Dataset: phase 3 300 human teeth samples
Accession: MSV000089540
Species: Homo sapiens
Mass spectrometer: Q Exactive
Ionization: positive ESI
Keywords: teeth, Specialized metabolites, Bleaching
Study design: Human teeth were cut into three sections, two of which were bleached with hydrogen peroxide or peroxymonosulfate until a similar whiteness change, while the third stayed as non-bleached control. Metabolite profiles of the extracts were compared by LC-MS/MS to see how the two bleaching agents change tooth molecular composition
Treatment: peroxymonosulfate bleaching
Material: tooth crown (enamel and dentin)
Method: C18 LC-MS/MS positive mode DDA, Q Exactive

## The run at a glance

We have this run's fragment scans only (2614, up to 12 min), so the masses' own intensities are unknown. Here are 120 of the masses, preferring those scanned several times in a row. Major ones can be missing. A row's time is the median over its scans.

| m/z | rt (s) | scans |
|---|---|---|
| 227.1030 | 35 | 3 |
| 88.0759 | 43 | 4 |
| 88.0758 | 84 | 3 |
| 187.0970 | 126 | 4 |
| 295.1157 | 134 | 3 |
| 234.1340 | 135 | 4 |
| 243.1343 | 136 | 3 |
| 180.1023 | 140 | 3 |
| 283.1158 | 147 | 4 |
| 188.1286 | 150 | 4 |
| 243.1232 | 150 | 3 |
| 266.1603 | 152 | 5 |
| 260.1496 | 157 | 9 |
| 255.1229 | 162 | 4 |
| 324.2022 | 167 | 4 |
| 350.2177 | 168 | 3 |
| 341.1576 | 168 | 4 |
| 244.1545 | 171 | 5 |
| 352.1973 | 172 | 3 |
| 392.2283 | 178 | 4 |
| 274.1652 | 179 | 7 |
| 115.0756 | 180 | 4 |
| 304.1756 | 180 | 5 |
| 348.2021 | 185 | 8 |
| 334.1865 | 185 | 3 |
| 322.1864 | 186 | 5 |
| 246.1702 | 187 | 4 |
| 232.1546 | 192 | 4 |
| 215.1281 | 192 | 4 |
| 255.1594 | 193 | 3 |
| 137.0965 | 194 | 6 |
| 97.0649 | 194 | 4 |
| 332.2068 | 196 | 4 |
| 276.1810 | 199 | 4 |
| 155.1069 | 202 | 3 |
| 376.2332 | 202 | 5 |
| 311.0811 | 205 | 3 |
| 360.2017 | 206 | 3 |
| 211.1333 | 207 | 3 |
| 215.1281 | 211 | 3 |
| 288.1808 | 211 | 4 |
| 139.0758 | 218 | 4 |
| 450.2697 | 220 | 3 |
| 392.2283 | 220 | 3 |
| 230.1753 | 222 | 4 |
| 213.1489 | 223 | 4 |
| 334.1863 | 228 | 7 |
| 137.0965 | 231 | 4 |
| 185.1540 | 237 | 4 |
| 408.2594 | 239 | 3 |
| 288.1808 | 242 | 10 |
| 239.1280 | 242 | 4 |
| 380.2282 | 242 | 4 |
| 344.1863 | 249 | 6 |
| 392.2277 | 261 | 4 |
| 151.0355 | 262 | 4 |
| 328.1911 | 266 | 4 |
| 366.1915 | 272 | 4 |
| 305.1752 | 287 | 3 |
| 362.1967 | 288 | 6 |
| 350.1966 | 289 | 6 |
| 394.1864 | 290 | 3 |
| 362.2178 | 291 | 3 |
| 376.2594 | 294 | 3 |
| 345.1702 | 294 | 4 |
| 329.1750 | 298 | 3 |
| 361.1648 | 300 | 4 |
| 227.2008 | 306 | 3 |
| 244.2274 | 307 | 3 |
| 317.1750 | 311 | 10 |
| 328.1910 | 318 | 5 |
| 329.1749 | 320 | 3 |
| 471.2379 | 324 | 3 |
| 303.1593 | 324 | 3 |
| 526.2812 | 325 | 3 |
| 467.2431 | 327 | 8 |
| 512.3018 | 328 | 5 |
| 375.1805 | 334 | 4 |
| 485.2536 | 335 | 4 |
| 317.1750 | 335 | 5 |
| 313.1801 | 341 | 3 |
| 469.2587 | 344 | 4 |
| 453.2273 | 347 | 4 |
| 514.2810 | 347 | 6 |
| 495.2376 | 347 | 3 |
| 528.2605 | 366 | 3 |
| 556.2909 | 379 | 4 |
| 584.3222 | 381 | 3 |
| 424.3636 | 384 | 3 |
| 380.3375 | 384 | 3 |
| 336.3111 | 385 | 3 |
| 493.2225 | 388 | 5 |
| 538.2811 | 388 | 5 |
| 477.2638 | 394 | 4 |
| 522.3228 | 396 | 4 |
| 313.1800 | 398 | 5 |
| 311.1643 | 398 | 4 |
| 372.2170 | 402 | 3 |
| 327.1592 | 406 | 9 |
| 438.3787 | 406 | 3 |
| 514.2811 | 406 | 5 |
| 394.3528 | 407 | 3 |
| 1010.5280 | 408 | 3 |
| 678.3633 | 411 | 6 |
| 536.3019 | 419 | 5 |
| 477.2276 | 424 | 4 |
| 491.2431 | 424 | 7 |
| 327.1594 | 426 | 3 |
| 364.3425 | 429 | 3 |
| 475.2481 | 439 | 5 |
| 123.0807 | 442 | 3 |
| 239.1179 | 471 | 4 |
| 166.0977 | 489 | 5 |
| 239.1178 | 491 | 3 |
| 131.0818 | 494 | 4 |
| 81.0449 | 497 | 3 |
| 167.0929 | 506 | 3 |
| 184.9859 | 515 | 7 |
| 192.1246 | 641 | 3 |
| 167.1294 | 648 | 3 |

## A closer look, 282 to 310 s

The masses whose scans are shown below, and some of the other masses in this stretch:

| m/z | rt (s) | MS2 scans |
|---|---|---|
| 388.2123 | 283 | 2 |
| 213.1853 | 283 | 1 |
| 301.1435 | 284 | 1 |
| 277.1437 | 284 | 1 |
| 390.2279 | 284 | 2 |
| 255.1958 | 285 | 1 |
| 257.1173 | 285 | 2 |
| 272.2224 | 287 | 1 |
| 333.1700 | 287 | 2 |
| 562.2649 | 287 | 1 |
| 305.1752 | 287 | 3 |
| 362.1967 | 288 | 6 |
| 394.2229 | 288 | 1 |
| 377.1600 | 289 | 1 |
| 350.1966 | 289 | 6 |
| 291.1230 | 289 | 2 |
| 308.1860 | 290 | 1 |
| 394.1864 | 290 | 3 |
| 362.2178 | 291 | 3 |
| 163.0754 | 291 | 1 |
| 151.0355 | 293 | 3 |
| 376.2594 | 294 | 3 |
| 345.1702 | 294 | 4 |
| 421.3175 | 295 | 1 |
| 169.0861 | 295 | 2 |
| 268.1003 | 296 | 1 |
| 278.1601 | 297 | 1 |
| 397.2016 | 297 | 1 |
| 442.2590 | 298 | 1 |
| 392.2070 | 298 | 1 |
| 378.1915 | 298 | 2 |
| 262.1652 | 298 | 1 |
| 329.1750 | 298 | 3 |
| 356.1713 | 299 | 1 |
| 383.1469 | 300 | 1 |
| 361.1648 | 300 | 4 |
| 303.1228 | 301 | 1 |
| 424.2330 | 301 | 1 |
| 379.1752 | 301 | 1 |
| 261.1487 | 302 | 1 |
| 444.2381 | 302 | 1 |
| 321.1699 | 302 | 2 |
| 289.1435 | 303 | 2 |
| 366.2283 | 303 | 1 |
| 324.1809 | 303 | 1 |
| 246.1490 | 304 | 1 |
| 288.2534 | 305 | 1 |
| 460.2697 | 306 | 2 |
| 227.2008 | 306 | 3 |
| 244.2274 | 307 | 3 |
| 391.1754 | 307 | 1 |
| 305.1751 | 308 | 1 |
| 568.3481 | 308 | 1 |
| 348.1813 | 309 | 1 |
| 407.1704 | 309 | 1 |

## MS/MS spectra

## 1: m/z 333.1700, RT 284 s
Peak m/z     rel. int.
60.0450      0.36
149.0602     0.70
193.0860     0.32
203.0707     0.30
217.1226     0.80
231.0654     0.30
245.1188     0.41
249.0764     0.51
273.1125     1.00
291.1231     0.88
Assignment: Ion C19H25O5+, likely [M+H]+ of C19H24O5; structure open. (p = 0.97).
Assigned peaks: 291.1231 C16H19O5+; 273.1125 C16H17O4+; 249.0764 C13H13O5+; 245.1188 C15H17O3+; 231.0654 C13H11O4+; 217.1226 C14H17O2+; 203.0707 C12H11O3+; 193.0860 C11H13O3+; 149.0602 C9H9O2+

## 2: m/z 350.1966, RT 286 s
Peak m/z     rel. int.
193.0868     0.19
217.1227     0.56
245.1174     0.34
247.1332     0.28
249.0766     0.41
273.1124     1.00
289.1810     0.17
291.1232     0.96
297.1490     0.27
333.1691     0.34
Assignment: Comes out with scan 1, and together they fit one molecule, C19H24O5, as [M+H]+ there and [M+NH4]+ here. So this ion is probably C19H28NO5+.
Assigned peaks: 297.1490 C19H21O3+; 291.1232 C16H19O5+; 289.1810 C18H25O3+; 273.1124 C16H17O4+; 249.0766 C13H13O5+; 247.1332 C15H19O3+; 245.1174 C15H17O3+; 217.1227 C14H17O2+; 193.0868 C11H13O3+

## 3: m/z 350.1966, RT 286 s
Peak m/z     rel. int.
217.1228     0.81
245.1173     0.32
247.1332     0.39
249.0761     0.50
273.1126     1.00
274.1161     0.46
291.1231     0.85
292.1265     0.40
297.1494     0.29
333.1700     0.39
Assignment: Comes out with scan 1, and the two masses fit one molecule, C19H24O5, as [M+H]+ there and [M+NH4]+ here. So this ion is probably C19H28NO5+.
Assigned peaks: 333.1700 C19H25O5+; 297.1494 C19H21O3+; 291.1231 C16H19O5+; 273.1126 C16H17O4+; 249.0761 C13H13O5+; 247.1332 C15H19O3+; 245.1173 C15H17O3+; 217.1228 C14H17O2+

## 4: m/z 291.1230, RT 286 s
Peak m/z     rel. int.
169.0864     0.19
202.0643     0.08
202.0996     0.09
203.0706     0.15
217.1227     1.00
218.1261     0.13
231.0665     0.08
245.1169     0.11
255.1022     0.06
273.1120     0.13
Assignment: The ion is C16H19O5+. (p = 1.00).
Assigned peaks: 273.1120 C16H17O4+; 255.1022 C16H15O3+; 245.1169 C15H17O3+; 231.0665 C13H11O4+; 217.1227 C14H17O2+; 203.0706 C12H11O3+; 169.0864 C9H13O3+

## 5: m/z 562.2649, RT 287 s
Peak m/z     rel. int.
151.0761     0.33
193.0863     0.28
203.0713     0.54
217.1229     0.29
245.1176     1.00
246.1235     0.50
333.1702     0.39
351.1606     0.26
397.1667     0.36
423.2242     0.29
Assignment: Best ion formula, uncertain: C29H40NO10+. (p = 0.54).
Assigned peaks: 423.2242 C19H35O10+; 397.1667 C23H25O6+; 351.1606 C22H23O4+; 333.1702 C19H25O5+; 245.1176 C15H17O3+; 217.1229 C14H17O2+; 203.0713 C12H11O3+; 193.0863 C11H13O3+; 151.0761 C9H11O2+

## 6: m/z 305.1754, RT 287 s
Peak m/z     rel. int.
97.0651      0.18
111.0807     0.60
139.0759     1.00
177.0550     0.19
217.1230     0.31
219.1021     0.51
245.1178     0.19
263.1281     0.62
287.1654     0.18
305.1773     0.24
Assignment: The ion is C18H25O4+. (p = 0.99).
Assigned peaks: 305.1773 C18H25O4+ precursor; 287.1654 C18H23O3+; 263.1281 C15H19O4+; 245.1178 C15H17O3+; 219.1021 C13H15O3+; 217.1230 C14H17O2+; 177.0550 C10H9O3+; 139.0759 C8H11O2+; 111.0807 C7H11O+; 97.0651 C6H9O+

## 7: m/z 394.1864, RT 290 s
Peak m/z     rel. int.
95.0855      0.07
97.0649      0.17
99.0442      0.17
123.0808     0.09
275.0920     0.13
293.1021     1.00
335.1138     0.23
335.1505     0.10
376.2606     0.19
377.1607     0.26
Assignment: The ion is C20H28NO7+. (p = 1.00).
Assigned peaks: 377.1607 C20H25O7+; 335.1505 C18H23O6+; 335.1138 C17H19O7+; 293.1021 C15H17O6+; 275.0920 C15H15O5+; 99.0442 C5H7O2+; 97.0649 C6H9O+; 95.0855 C7H11+

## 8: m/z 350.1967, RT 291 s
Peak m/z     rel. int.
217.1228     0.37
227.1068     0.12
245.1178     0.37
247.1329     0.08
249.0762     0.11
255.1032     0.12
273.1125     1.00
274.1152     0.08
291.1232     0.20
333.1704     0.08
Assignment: Comes out with scan 1, and the two masses fit one molecule, C19H24O5, as [M+H]+ there and [M+NH4]+ here. That would make the ion C19H28NO5+.
Assigned peaks: 333.1704 C19H25O5+; 291.1232 C16H19O5+; 273.1125 C16H17O4+; 249.0762 C13H13O5+; 247.1329 C15H19O3+; 245.1178 C15H17O3+; 217.1228 C14H17O2+

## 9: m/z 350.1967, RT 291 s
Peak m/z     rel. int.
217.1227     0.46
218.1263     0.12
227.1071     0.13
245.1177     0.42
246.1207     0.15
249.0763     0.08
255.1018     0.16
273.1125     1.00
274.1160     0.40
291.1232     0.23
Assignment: Comes out with scan 1, and the two masses fit one molecule, C19H24O5, as [M+H]+ there and [M+NH4]+ here. So this ion is probably C19H28NO5+.
Assigned peaks: 291.1232 C16H19O5+; 273.1125 C16H17O4+; 255.1018 C16H15O3+; 249.0763 C13H13O5+; 245.1177 C15H17O3+; 217.1227 C14H17O2+

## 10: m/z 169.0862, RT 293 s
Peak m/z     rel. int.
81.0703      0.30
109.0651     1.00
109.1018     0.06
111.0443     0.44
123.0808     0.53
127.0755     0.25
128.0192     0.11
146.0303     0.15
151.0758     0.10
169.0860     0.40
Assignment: The ion is C9H13O3+. (p = 1.00).
Assigned peaks: 169.0860 C9H13O3+ precursor; 151.0758 C9H11O2+; 127.0755 C7H11O2+; 111.0443 C6H7O2+; 109.0651 C7H9O+; 81.0703 C6H9+

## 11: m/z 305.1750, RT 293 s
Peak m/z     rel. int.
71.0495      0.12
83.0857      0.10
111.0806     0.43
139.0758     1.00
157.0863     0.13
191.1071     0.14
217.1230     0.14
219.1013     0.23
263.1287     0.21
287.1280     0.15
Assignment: The ion is C18H25O4+. (p = 0.91).
Assigned peaks: 263.1287 C15H19O4+; 219.1013 C13H15O3+; 217.1230 C14H17O2+; 191.1071 C12H15O2+; 157.0863 C8H13O3+; 139.0758 C8H11O2+; 111.0806 C7H11O+; 83.0857 C6H11+; 71.0495 C4H7O+

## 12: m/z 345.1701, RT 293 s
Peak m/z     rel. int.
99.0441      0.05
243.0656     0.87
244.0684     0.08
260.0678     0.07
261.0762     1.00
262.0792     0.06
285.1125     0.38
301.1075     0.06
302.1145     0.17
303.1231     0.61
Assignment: Ion C20H25O5+, likely [M+H]+ of C20H24O5; structure open. (p = 0.94).
Assigned peaks: 303.1231 C17H19O5+; 301.1075 C17H17O5+; 285.1125 C17H17O4+; 261.0762 C14H13O5+; 243.0656 C14H11O4+; 99.0441 C5H7O2+

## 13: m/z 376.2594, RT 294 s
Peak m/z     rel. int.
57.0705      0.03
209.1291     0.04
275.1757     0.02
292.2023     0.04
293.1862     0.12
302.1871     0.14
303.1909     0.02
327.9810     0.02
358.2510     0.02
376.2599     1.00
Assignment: The ion is C21H34N3O3+. (p = 0.93).
Assigned peaks: 376.2599 C21H34N3O3+ precursor; 302.1871 C17H24N3O2+; 293.1862 C16H25N2O3+; 292.2023 C16H26N3O2+; 275.1757 C16H23N2O2+; 209.1291 C11H17N2O2+; 57.0705 C4H9+

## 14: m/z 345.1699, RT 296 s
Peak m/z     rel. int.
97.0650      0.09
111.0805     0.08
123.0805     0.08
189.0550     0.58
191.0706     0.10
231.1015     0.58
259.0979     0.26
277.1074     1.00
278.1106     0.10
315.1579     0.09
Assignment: Ion C20H25O5+, likely [M+H]+ of C20H24O5; structure open. (p = 0.97).
Assigned peaks: 277.1074 C15H17O5+; 259.0979 C15H15O4+; 231.1015 C14H15O3+; 191.0706 C11H11O3+; 189.0550 C11H9O3+; 111.0805 C7H11O+; 97.0650 C6H9O+

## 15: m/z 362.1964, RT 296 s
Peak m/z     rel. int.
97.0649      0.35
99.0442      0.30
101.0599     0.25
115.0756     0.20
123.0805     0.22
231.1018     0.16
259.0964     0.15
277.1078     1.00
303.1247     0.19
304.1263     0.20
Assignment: The ion is C20H28NO5+. (p = 0.99).
Assigned peaks: 277.1078 C15H17O5+; 259.0964 C15H15O4+; 231.1018 C14H15O3+; 115.0756 C6H11O2+; 101.0599 C5H9O2+; 99.0442 C5H7O2+; 97.0649 C6H9O+

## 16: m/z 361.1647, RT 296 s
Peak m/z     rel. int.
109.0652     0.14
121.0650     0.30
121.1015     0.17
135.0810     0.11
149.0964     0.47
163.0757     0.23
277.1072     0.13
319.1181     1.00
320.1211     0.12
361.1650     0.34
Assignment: The ion is C20H25O6+. (p = 1.00).
Assigned peaks: 361.1650 C20H25O6+ precursor; 319.1181 C17H19O6+; 277.1072 C15H17O5+; 163.0757 C10H11O2+; 149.0964 C10H13O+; 135.0810 C9H11O+; 121.1015 C9H13+; 121.0650 C8H9O+; 109.0652 C7H9O+

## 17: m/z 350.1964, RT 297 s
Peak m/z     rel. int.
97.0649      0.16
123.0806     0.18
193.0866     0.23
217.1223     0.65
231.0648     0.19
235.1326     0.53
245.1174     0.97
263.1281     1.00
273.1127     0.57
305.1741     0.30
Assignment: This mass peaks at the same time as that of scan 1, and together they fit one molecule, C19H24O5, as [M+H]+ there and [M+NH4]+ here. So this ion is probably C19H28NO5+.
Assigned peaks: 273.1127 C16H17O4+; 263.1281 C15H19O4+; 245.1174 C15H17O3+; 235.1326 C14H19O3+; 217.1223 C14H17O2+; 193.0866 C11H13O3+; 97.0649 C6H9O+

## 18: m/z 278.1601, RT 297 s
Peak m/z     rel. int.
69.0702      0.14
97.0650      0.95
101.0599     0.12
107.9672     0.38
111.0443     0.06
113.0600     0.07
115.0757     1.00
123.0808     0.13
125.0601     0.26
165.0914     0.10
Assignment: Ion C12H24NO6+, likely [M+NH4]+ of C12H20O6; structure open. (p = 0.91).
Assigned peaks: 165.0914 C10H13O2+; 125.0601 C7H9O2+; 115.0757 C6H11O2+; 113.0600 C6H9O2+; 111.0443 C6H7O2+; 101.0599 C5H9O2+; 97.0650 C6H9O+; 69.0702 C5H9+

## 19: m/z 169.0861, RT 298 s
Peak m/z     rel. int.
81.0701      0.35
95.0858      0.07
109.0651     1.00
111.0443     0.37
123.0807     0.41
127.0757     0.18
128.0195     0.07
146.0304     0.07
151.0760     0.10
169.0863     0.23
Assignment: The ion is C9H13O3+. (p = 1.00).
Assigned peaks: 169.0863 C9H13O3+ precursor; 151.0760 C9H11O2+; 127.0757 C7H11O2+; 111.0443 C6H7O2+; 109.0651 C7H9O+; 95.0858 C7H11+; 81.0701 C6H9+

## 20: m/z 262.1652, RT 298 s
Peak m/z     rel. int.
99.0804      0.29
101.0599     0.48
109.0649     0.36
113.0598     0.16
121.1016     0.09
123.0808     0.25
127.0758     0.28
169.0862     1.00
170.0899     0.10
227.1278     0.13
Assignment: Ion C12H24NO5+, likely [M+NH4]+ of C12H20O5; structure open. (p = 0.96).
Assigned peaks: 227.1278 C12H19O4+; 169.0862 C9H13O3+; 127.0758 C7H11O2+; 121.1016 C9H13+; 113.0598 C6H9O2+; 109.0649 C7H9O+; 101.0599 C5H9O2+; 99.0804 C6H11O+

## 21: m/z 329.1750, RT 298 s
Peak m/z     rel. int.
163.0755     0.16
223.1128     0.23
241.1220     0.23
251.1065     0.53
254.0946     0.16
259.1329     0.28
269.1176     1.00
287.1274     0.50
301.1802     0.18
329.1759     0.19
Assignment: Ion C20H25O4+, likely [M+H]+ of C20H24O4; structure open. (p = 0.97).
Assigned peaks: 329.1759 C20H25O4+ precursor; 301.1802 C19H25O3+; 269.1176 C17H17O3+; 259.1329 C16H19O3+; 254.0946 C16H14O3+•; 251.1065 C17H15O2+; 241.1220 C16H17O2+; 223.1128 C16H15O+; 163.0755 C10H11O2+

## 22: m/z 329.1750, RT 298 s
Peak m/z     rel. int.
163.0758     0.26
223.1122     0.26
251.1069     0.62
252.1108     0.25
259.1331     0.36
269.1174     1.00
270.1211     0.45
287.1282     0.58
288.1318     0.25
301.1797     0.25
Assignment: Ion C20H25O4+, likely [M+H]+ of C20H24O4; structure open. (p = 0.96).
Assigned peaks: 301.1797 C19H25O3+; 287.1282 C17H19O4+; 269.1174 C17H17O3+; 259.1331 C16H19O3+; 251.1069 C17H15O2+; 223.1122 C16H15O+; 163.0758 C10H11O2+

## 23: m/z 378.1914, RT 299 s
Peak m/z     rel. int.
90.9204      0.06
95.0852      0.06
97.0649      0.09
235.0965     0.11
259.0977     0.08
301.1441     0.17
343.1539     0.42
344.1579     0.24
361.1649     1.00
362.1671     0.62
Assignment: Ion C20H28NO6+, likely [M+NH4]+ of C20H24O6; structure open. (p = 0.97).
Assigned peaks: 361.1649 C20H25O6+; 343.1539 C20H23O5+; 301.1441 C18H21O4+; 259.0977 C15H15O4+; 235.0965 C13H15O4+; 97.0649 C6H9O+; 95.0852 C7H11+

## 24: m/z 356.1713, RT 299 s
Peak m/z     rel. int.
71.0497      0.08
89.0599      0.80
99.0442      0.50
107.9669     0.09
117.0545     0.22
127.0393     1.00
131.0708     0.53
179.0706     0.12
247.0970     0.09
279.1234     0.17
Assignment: Formula candidates: C17H26NO7+, score 0.59. The first would be C17H22O7 as [M+NH4]+. Assuming C17H26NO7+: assigned ions: 279.1234 C15H19O5+, 247.0970 C14H15O4+, 179.0706 C10H11O3+, 131.0708 C6H11O3+, 127.0393 C6H7O3+, 117.0545 C5H9O3+, 99.0442 C5H7O2+, 89.0599 C4H9O2+, 71.0497 C4H7O+.

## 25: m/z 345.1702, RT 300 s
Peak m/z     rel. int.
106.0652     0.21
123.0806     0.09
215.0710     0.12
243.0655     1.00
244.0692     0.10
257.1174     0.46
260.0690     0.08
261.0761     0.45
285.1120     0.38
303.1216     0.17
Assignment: The ion is C20H25O5+. (p = 1.00).
Assigned peaks: 285.1120 C17H17O4+; 261.0761 C14H13O5+; 257.1174 C16H17O3+; 243.0655 C14H11O4+; 215.0710 C13H11O3+

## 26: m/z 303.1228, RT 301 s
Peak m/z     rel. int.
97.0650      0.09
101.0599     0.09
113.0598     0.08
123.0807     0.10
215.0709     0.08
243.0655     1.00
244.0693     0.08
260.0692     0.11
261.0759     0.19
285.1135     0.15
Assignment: The ion is C17H19O5+. (p = 1.00).
Assigned peaks: 285.1135 C17H17O4+; 261.0759 C14H13O5+; 260.0692 C14H12O5+•; 243.0655 C14H11O4+; 215.0709 C13H11O3+; 113.0598 C6H9O2+; 101.0599 C5H9O2+; 97.0650 C6H9O+

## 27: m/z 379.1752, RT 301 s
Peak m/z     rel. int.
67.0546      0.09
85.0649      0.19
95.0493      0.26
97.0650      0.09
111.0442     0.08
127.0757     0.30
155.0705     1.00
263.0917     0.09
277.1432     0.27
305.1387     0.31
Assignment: Ion C20H27O7+, likely [M+H]+ of C20H26O7; structure open. (p = 0.89).
Assigned peaks: 305.1387 C17H21O5+; 277.1432 C16H21O4+; 263.0917 C14H15O5+; 155.0705 C8H11O3+; 127.0757 C7H11O2+; 111.0442 C6H7O2+; 97.0650 C6H9O+; 95.0493 C6H7O+; 85.0649 C5H9O+; 67.0546 C5H7+

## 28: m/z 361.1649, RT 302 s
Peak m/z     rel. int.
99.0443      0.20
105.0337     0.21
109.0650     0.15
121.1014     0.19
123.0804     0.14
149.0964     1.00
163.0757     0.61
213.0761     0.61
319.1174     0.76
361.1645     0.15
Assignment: Appears at about the same time as scan 23, and the two masses fit one molecule, C20H24O6, as [M+NH4]+ there and [M+H]+ here. That would make the ion C20H25O6+.
Assigned peaks: 361.1645 C20H25O6+ precursor; 319.1174 C17H19O6+; 213.0761 C10H13O5+; 163.0757 C10H11O2+; 149.0964 C10H13O+; 121.1014 C9H13+; 109.0650 C7H9O+; 105.0337 C7H5O+; 99.0443 C5H7O2+

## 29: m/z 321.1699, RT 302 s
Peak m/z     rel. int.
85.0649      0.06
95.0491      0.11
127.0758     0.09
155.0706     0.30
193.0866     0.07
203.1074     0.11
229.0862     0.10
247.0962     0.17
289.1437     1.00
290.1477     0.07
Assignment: Ion C18H25O5+, likely [M+H]+ of C18H24O5; structure open. (p = 0.96).
Assigned peaks: 289.1437 C17H21O4+; 247.0962 C14H15O4+; 203.1074 C13H15O2+; 193.0866 C11H13O3+; 155.0706 C8H11O3+; 127.0758 C7H11O2+; 95.0491 C6H7O+; 85.0649 C5H9O+

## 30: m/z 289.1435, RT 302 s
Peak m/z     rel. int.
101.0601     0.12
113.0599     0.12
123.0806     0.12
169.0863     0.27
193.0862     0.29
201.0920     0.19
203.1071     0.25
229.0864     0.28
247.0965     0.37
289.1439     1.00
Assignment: The ion is C17H21O4+. (p = 0.99).
Assigned peaks: 289.1439 C17H21O4+ precursor; 247.0965 C14H15O4+; 229.0864 C14H13O3+; 203.1071 C13H15O2+; 201.0920 C13H13O2+; 193.0862 C11H13O3+; 169.0863 C9H13O3+; 113.0599 C6H9O2+; 101.0601 C5H9O2+

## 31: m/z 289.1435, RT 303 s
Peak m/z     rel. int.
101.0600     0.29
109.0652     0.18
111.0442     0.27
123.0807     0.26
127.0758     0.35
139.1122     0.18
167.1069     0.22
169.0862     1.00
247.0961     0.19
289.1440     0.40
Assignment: The ion is C17H21O4+. (p = 0.99).
Assigned peaks: 289.1440 C17H21O4+ precursor; 247.0961 C14H15O4+; 169.0862 C9H13O3+; 167.1069 C10H15O2+; 139.1122 C9H15O+; 127.0758 C7H11O2+; 111.0442 C6H7O2+; 109.0652 C7H9O+; 101.0600 C5H9O2+

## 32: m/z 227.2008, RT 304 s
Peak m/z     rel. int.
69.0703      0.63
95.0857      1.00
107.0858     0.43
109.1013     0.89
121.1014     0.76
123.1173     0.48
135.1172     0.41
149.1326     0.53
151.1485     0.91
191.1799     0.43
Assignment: The ion is C14H27O2+. (p = 1.00).
Assigned peaks: 191.1799 C14H23+; 151.1485 C11H19+; 149.1326 C11H17+; 123.1173 C9H15+; 121.1014 C9H13+; 109.1013 C8H13+; 107.0858 C8H11+; 95.0857 C7H11+; 69.0703 C5H9+

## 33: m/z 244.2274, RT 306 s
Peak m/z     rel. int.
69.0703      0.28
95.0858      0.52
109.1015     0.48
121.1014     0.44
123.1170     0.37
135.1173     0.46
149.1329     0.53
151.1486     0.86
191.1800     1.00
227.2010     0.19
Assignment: The ion is C14H30NO2+. (p = 1.00).
Assigned peaks: 227.2010 C14H27O2+; 191.1800 C14H23+; 151.1486 C11H19+; 149.1329 C11H17+; 123.1170 C9H15+; 121.1014 C9H13+; 109.1015 C8H13+; 95.0858 C7H11+; 69.0703 C5H9+

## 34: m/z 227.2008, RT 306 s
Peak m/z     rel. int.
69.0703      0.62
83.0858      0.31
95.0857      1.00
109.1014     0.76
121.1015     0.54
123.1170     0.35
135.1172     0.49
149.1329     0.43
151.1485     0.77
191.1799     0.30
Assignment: Ion C14H27O2+, likely [M+H]+ of C14H26O2; structure open. (p = 0.94).
Assigned peaks: 191.1799 C14H23+; 151.1485 C11H19+; 149.1329 C11H17+; 123.1170 C9H15+; 121.1015 C9H13+; 109.1014 C8H13+; 95.0857 C7H11+; 83.0858 C6H11+; 69.0703 C5H9+

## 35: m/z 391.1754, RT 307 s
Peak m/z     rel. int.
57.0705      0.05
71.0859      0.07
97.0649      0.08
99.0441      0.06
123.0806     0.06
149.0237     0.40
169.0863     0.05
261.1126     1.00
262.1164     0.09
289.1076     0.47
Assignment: Ion C21H27O7+, likely [M+H]+ of C21H26O7; structure open. (p = 0.95).
Assigned peaks: 289.1076 C16H17O5+; 261.1126 C15H17O4+; 169.0863 C9H13O3+; 149.0237 C8H5O3+; 99.0441 C5H7O2+; 97.0649 C6H9O+; 71.0859 C5H11+; 57.0705 C4H9+

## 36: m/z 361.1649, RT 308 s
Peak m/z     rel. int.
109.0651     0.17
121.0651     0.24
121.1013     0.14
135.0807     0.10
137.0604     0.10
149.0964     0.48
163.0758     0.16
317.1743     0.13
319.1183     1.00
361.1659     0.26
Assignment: Appears at about the same time as scan 23, and the two masses fit one molecule, C20H24O6, as [M+NH4]+ there and [M+H]+ here. That would make the ion C20H25O6+.
Assigned peaks: 361.1659 C20H25O6+ precursor; 319.1183 C17H19O6+; 163.0758 C10H11O2+; 149.0964 C10H13O+; 137.0604 C8H9O2+; 135.0807 C9H11O+; 121.1013 C9H13+; 121.0651 C8H9O+; 109.0651 C7H9O+

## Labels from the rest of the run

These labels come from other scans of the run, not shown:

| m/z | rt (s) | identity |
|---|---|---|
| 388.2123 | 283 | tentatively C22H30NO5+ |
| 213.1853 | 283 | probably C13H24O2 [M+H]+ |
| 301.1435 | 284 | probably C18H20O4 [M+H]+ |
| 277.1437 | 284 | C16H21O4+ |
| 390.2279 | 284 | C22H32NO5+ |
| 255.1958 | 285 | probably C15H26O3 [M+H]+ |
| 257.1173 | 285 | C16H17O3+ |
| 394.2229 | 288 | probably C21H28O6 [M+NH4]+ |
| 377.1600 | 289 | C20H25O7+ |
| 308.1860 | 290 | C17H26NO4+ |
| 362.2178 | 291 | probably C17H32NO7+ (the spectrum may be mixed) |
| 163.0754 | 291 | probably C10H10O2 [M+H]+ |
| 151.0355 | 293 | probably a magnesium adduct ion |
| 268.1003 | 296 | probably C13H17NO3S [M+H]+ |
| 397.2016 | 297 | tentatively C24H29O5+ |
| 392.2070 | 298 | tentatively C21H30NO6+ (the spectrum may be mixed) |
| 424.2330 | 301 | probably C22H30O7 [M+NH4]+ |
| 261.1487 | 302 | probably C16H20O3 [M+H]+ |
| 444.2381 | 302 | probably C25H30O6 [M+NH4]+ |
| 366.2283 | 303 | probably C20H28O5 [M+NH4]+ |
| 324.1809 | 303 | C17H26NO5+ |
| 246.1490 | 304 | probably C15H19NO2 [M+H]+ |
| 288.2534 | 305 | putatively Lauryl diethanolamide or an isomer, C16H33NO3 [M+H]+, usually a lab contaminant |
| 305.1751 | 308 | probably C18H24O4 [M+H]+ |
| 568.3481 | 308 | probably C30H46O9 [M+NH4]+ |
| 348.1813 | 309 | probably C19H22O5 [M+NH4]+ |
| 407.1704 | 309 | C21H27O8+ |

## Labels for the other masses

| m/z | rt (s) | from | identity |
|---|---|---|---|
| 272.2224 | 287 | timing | probably [M+NH4]+ of the molecule that gives 255.1958 (C15H26O3) |
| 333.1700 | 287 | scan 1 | probably C19H24O5 [M+H]+ |
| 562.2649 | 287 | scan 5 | tentatively C29H40NO10+ |
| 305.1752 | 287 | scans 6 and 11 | C18H25O4+ |
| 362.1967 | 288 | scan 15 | C20H28NO5+ |
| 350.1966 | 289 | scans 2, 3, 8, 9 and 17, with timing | probably [M+NH4]+ of the molecule that gives 333.1700 (C19H24O5) |
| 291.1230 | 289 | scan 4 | C16H19O5+ |
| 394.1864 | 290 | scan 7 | C20H28NO7+ |
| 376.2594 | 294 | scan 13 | C21H34N3O3+ |
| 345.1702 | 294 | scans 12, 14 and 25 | probably C20H24O5 [M+H]+ |
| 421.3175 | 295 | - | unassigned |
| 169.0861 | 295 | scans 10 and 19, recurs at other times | C9H13O3+ (perhaps background, or a peak's tail) |
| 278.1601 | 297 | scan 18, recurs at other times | probably C12H20O6 [M+NH4]+ (perhaps background, or a peak's tail) |
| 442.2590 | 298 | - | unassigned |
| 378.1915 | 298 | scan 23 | probably C20H24O6 [M+NH4]+ |
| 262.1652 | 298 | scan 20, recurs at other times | probably C12H20O5 [M+NH4]+ (perhaps background, or a peak's tail) |
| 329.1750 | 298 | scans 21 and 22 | probably C20H24O4 [M+H]+ |
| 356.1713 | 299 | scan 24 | unassigned |
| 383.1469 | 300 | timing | probably [M+Na]+ of the molecule that gives 378.1915 (C20H24O6) |
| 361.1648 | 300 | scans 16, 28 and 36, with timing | probably [M+H]+ of the molecule that gives 378.1915 (C20H24O6) |
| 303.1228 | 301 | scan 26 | C17H19O5+ |
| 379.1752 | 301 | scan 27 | probably C20H26O7 [M+H]+ |
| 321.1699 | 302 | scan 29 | probably C18H24O5 [M+H]+ |
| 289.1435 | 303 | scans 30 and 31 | C17H21O4+ |
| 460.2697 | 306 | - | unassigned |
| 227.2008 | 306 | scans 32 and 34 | probably C14H26O2 [M+H]+ |
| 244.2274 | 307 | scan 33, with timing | probably [M+NH4]+ of the molecule that gives 227.2008 (C14H26O2) |
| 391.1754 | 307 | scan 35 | probably C21H26O7 [M+H]+ |

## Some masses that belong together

- At 285 s, 2 masses probably come from one molecule, C15H26O3: 255.1958 [M+H]+ and 272.2224 [M+NH4]+.
- At 287 s, 2 masses probably come from one molecule, C19H24O5: 333.1700 [M+H]+ and 350.1966 [M+NH4]+.
- At 298 s, 3 masses probably come from one molecule, C20H24O6: 378.1915 [M+NH4]+, 361.1648 [M+H]+ and 383.1469 [M+Na]+.
- At 306 s, 2 masses probably come from one molecule, C14H26O2: 227.2008 [M+H]+ and 244.2274 [M+NH4]+.